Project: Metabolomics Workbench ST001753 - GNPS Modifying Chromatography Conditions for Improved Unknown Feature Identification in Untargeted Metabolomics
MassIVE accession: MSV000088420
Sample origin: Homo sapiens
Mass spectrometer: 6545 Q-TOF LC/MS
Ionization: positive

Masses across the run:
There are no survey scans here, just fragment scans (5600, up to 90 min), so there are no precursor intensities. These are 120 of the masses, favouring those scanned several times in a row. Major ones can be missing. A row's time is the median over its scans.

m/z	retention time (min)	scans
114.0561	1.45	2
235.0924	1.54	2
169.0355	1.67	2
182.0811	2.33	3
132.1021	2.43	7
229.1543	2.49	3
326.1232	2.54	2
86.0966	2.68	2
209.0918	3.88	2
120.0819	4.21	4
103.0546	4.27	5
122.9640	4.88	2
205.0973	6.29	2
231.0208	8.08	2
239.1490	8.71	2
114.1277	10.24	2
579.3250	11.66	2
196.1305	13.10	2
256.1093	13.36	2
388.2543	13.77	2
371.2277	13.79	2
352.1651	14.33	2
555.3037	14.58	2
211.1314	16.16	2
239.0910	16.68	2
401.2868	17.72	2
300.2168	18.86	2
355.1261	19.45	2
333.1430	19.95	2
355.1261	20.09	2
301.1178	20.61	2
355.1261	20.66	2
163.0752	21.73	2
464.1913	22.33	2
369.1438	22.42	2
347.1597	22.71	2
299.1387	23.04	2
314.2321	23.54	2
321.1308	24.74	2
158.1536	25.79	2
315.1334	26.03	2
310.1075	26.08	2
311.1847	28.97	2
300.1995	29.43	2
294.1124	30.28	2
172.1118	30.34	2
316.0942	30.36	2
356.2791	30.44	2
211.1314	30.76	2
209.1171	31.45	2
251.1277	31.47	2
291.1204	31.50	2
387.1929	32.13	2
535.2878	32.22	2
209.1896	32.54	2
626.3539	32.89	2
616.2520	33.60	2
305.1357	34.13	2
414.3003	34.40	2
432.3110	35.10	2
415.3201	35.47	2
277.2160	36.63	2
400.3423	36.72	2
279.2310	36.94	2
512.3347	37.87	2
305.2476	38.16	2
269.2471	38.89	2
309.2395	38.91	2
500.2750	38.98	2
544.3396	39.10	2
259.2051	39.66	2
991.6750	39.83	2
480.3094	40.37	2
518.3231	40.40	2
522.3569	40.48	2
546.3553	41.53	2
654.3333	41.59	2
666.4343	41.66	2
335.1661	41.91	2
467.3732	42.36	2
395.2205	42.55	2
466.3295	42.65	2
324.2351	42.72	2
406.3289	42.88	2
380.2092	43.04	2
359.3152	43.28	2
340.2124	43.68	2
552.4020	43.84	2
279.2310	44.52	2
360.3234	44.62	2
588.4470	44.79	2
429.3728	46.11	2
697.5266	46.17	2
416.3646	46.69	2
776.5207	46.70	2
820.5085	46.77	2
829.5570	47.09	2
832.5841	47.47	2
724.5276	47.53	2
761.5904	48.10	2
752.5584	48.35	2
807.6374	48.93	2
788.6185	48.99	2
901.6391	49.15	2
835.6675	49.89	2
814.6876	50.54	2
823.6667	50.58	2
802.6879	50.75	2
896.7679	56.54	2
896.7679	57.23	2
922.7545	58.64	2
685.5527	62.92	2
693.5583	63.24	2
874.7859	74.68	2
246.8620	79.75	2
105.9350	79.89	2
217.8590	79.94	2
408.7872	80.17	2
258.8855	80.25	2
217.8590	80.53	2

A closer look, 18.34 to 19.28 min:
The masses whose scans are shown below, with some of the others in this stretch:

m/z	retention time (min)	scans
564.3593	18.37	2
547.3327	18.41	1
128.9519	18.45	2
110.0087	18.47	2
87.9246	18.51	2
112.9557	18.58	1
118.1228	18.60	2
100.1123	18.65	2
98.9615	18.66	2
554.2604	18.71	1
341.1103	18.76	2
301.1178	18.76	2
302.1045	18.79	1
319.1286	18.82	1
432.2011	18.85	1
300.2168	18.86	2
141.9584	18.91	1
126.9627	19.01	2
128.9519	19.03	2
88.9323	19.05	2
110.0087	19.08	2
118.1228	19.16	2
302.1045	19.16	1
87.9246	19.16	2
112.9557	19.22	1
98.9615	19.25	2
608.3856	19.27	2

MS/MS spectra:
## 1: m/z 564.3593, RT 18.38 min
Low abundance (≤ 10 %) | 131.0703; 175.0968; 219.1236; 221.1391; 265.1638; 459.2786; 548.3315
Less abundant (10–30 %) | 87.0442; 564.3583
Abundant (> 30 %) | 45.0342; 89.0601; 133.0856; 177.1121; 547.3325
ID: Formula C24H50O13, ion [M+NH4]+. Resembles dodecaethylene glycol (OCCOCCOCCOCCOCCOCCOCCOCCOCCOCCOCCOCCO) but not peak for peak; possibly an isomer.
Peak assignments: m/z 87.0442 C4H7O2+; m/z 89.0601 C4H9O2+; m/z 131.0703 C6H11O3+; m/z 133.0856 C6H13O3+; m/z 175.0968 C8H15O4+; m/z 177.1121 C8H17O4+; m/z 221.1391 C10H21O5+; m/z 265.1638 C12H25O6+; m/z 547.3325 C24H51O13+ (NH3 lost); m/z 548.3315 C23H50NO13+ (CH4 lost); m/z 564.3583 C24H54NO13+ precursor

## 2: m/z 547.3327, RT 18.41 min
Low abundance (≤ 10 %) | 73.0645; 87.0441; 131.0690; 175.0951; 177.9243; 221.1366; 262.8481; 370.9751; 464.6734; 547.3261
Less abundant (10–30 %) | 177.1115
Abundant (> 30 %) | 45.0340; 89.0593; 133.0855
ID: Appears at about the same time as scan 1, and together they fit one molecule, C24H50O13, as [M+NH4]+ there and [M+H]+ here. That would make the ion C24H51O13+.
Peak assignments: m/z 45.0340 C2H5O+; m/z 73.0645 C4H9O+; m/z 87.0441 C4H7O2+; m/z 89.0593 C4H9O2+; m/z 131.0690 C6H11O3+; m/z 133.0855 C6H13O3+; m/z 175.0951 C8H15O4+; m/z 177.1115 C8H17O4+; m/z 547.3261 C24H51O13+ precursor

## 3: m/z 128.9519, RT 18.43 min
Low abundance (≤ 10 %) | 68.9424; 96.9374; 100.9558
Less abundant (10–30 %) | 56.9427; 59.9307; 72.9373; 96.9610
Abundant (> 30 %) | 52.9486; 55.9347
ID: Likely inorganic or metal-containing ion. (p = 0.80)

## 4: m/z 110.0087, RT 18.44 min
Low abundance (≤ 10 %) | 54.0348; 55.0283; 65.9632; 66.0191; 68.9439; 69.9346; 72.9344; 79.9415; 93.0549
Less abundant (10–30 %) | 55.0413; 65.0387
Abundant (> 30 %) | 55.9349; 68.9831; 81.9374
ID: Likely inorganic or metal-containing ion. (p = 0.80)

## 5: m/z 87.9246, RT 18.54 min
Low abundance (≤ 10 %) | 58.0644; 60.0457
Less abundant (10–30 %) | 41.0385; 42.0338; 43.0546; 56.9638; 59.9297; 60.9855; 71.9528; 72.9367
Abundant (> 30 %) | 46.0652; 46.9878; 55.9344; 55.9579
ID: Precursor loses CO to 59.9297.

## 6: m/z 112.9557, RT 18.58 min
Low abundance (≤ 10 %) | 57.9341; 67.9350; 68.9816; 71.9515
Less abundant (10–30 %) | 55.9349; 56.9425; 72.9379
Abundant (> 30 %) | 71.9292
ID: Likely inorganic or metal-containing ion. (p = 0.80)

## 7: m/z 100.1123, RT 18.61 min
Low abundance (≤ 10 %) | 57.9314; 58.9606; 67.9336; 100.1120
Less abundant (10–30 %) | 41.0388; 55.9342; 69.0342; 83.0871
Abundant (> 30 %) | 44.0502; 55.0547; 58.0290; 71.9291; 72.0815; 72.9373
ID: Likely formula C6H13N ([M+H]+, ion C6H14N+). Much of the strong signal is not assigned to this ion.

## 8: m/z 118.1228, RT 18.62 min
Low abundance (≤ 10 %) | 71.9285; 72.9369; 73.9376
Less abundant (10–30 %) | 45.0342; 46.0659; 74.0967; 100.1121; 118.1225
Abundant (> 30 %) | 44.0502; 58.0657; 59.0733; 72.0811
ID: [M+H]+ of C6H15NO, probably N,N-Diethylethanolamine, CCN(CC)CCO. (p = 0.80). Likely class: Organonitrogen compounds.
Candidates for C6H15NO [M+H]+, with the chance of each: N,N-Diethylethanolamine, CCN(CC)CCO, p=80%; not listed, p=20%
Peak assignments: m/z 44.0502 C2H6N+ (C4H10O lost); m/z 45.0342 C2H5O+ (C4H11N lost); m/z 46.0659 C2H8N+ (C4H8O lost); m/z 58.0657 C3H8N+ (C3H8O lost); m/z 72.0811 C4H10N+ (C2H6O lost); m/z 74.0967 C4H12N+ (C2H4O lost); m/z 100.1121 C6H14N+ (H2O lost); m/z 118.1225 C6H16NO+ precursor

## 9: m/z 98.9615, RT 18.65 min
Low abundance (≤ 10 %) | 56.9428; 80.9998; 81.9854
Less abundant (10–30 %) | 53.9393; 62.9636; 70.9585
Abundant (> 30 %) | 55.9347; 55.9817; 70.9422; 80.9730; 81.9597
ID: Likely inorganic or metal-containing ion. (p = 0.80)

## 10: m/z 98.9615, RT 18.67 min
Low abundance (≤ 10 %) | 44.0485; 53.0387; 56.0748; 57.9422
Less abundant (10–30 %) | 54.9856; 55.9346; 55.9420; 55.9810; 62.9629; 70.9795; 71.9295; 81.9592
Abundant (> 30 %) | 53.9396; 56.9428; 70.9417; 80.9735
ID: Likely inorganic or metal-containing ion. (p = 0.80)

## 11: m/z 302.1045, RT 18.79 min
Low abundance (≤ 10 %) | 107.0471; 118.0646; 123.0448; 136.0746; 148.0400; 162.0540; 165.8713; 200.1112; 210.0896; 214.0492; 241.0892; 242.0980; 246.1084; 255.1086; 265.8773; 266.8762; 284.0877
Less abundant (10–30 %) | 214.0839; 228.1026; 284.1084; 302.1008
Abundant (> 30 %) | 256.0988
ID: Best ion formula, uncertain: C16H16NO5+.

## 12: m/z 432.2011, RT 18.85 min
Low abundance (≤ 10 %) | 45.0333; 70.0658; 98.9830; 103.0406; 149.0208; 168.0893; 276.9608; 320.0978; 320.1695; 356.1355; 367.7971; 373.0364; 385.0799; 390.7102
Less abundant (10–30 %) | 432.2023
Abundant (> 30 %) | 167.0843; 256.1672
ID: [M]+ of C23H30NO7, probably Diphenhydramine N-glucuronide, C[N+](C)(CCOC(c1ccccc1)c1ccccc1)C1OC(C(=O)O)C(O)C(O)C1O. (p = 0.73).
Candidates for C23H30NO7 [M]+, with the chance of each: Diphenhydramine N-glucuronide, C[N+](C)(CCOC(c1ccccc1)c1ccccc1)C1OC(C(=O)O)C(O)C(O)C1O, p=73%; not listed, p=27%
Peak assignments: m/z 45.0333 C2H5O+; m/z 70.0658 C4H8N+; m/z 167.0843 C13H11+ from *C(c1ccccc1)c1ccccc1; m/z 432.2023 C23H30NO7+ precursor

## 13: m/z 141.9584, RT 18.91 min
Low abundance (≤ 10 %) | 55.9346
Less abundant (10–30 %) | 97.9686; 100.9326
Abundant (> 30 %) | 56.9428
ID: Likely inorganic or metal-containing ion. (p = 0.80)

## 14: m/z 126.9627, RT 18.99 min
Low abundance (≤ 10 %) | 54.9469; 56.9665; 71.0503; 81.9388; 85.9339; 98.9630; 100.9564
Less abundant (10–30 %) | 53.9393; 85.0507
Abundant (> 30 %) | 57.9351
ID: Likely inorganic or metal-containing ion. A better scan would help confirm this. (p = 0.78)

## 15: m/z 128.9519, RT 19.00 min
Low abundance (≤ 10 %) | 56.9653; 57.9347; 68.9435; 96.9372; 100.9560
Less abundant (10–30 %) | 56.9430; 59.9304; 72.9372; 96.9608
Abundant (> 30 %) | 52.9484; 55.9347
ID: Likely inorganic or metal-containing ion. (p = 0.80)

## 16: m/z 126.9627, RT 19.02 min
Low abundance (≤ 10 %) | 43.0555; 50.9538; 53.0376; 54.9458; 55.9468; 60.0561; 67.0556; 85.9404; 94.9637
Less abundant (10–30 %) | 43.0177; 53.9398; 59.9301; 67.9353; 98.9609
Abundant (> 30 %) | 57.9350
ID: Likely inorganic or metal-containing ion. (p = 0.80)

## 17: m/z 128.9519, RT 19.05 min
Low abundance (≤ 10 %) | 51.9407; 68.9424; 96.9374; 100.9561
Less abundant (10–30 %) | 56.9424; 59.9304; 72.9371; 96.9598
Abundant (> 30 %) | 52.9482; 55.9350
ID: Likely inorganic or metal-containing ion. (p = 0.80)

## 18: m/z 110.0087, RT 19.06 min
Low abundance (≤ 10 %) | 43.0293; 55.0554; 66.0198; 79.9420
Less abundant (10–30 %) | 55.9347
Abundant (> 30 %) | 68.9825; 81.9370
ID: Likely inorganic or metal-containing ion. (p = 0.80)

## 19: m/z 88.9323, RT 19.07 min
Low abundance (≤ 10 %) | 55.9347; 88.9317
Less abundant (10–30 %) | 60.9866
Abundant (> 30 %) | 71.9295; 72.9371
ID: Likely inorganic or metal-containing ion. (p = 0.80)

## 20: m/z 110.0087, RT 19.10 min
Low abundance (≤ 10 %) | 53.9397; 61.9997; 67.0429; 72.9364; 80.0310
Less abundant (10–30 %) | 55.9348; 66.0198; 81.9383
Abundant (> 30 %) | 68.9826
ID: Likely inorganic or metal-containing ion. (p = 0.80)

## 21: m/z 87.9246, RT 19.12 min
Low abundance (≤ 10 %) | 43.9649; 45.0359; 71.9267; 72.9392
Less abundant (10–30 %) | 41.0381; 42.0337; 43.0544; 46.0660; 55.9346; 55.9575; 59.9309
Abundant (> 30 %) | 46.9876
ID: Likely inorganic or metal-containing ion. (p = 0.80)

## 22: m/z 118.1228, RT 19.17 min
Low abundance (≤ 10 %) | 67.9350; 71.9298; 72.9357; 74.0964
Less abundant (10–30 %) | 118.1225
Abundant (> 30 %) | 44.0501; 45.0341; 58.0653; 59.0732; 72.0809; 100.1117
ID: [M+H]+ of C6H15NO, probably N,N-Diethylethanolamine, CCN(CC)CCO. (p = 0.80). Likely class: Organonitrogen compounds.
Candidates for C6H15NO [M+H]+, with the chance of each: N,N-Diethylethanolamine, CCN(CC)CCO, p=80%; not listed, p=20%
Peak assignments: m/z 44.0501 C2H6N+ (C4H10O lost); m/z 45.0341 C2H5O+ (C4H11N lost); m/z 58.0653 C3H8N+ (C3H8O lost); m/z 72.0809 C4H10N+ (C2H6O lost); m/z 74.0964 C4H12N+ (C2H4O lost); m/z 100.1117 C6H14N+ (H2O lost); m/z 118.1225 C6H16NO+ precursor

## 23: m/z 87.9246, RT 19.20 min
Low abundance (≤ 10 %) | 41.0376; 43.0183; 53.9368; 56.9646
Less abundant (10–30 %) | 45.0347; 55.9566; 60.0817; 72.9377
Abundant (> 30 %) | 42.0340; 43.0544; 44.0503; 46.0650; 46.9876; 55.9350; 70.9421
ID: Likely inorganic or metal-containing ion. A better scan would help confirm this. (p = 0.78)

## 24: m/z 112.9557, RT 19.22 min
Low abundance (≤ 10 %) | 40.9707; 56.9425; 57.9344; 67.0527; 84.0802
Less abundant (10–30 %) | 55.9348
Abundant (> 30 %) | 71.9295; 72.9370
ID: Likely inorganic or metal-containing ion. (p = 0.80)

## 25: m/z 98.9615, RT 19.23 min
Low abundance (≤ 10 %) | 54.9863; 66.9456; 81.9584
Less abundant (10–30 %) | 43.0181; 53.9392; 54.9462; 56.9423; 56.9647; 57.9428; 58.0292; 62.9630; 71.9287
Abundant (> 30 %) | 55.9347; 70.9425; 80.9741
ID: Likely inorganic or metal-containing ion. (p = 0.80)

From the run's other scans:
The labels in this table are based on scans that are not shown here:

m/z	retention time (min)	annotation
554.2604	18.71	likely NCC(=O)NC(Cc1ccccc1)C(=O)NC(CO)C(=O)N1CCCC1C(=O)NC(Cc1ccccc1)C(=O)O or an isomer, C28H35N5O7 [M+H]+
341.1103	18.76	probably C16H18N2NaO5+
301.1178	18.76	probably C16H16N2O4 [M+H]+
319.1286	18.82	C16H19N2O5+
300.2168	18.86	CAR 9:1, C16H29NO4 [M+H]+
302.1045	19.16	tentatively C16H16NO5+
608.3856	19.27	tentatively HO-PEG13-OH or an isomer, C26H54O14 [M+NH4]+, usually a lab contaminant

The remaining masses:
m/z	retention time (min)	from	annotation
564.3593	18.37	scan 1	tentatively dodecaethylene glycol or an isomer, C24H50O13 [M+NH4]+, usually a lab contaminant
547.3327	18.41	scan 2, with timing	probably [M+H]+ of the molecule that gives 564.3593 (tentatively dodecaethylene glycol or an isomer), usually a lab contaminant
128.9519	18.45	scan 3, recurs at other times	probably an inorganic or metal-containing ion (perhaps background, or a peak's tail)
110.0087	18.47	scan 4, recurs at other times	probably an inorganic or metal-containing ion (perhaps background, or a peak's tail)
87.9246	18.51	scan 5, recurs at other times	unlabelled (perhaps background, or a peak's tail)
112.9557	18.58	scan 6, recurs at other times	probably an inorganic or metal-containing ion (perhaps background, or a peak's tail)
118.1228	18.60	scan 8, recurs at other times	likely N,N-Diethylethanolamine, C6H15NO [M+H]+, usually a lab contaminant (perhaps background, or a peak's tail)
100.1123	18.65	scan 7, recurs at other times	probably C6H13N [M+H]+ (the spectrum may be mixed) (perhaps background, or a peak's tail)
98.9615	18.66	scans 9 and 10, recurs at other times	probably an inorganic or metal-containing ion (perhaps background, or a peak's tail)
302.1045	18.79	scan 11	tentatively C16H16NO5+
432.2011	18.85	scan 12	likely Diphenhydramine N-glucuronide, C23H30NO7 [M]+
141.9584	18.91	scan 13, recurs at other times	probably an inorganic or metal-containing ion (perhaps background, or a peak's tail)
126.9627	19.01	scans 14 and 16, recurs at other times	probably an inorganic or metal-containing ion (perhaps background, or a peak's tail)
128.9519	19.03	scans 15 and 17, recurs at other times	probably an inorganic or metal-containing ion (perhaps background, or a peak's tail)
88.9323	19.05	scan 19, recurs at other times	probably an inorganic or metal-containing ion (perhaps background, or a peak's tail)
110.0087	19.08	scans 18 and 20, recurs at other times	probably an inorganic or metal-containing ion (perhaps background, or a peak's tail)
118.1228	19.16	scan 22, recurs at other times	likely N,N-Diethylethanolamine, C6H15NO [M+H]+, usually a lab contaminant (perhaps background, or a peak's tail)
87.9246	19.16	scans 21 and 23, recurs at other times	probably an inorganic or metal-containing ion (perhaps background, or a peak's tail)
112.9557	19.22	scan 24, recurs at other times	probably an inorganic or metal-containing ion (perhaps background, or a peak's tail)
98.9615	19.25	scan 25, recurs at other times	probably an inorganic or metal-containing ion (perhaps background, or a peak's tail)

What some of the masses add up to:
- At 18.37 min, 2 masses probably come from one molecule, tentatively dodecaethylene glycol or an isomer (C24H50O13), usually a lab contaminant: 564.3593 [M+NH4]+ and 547.3327 [M+H]+.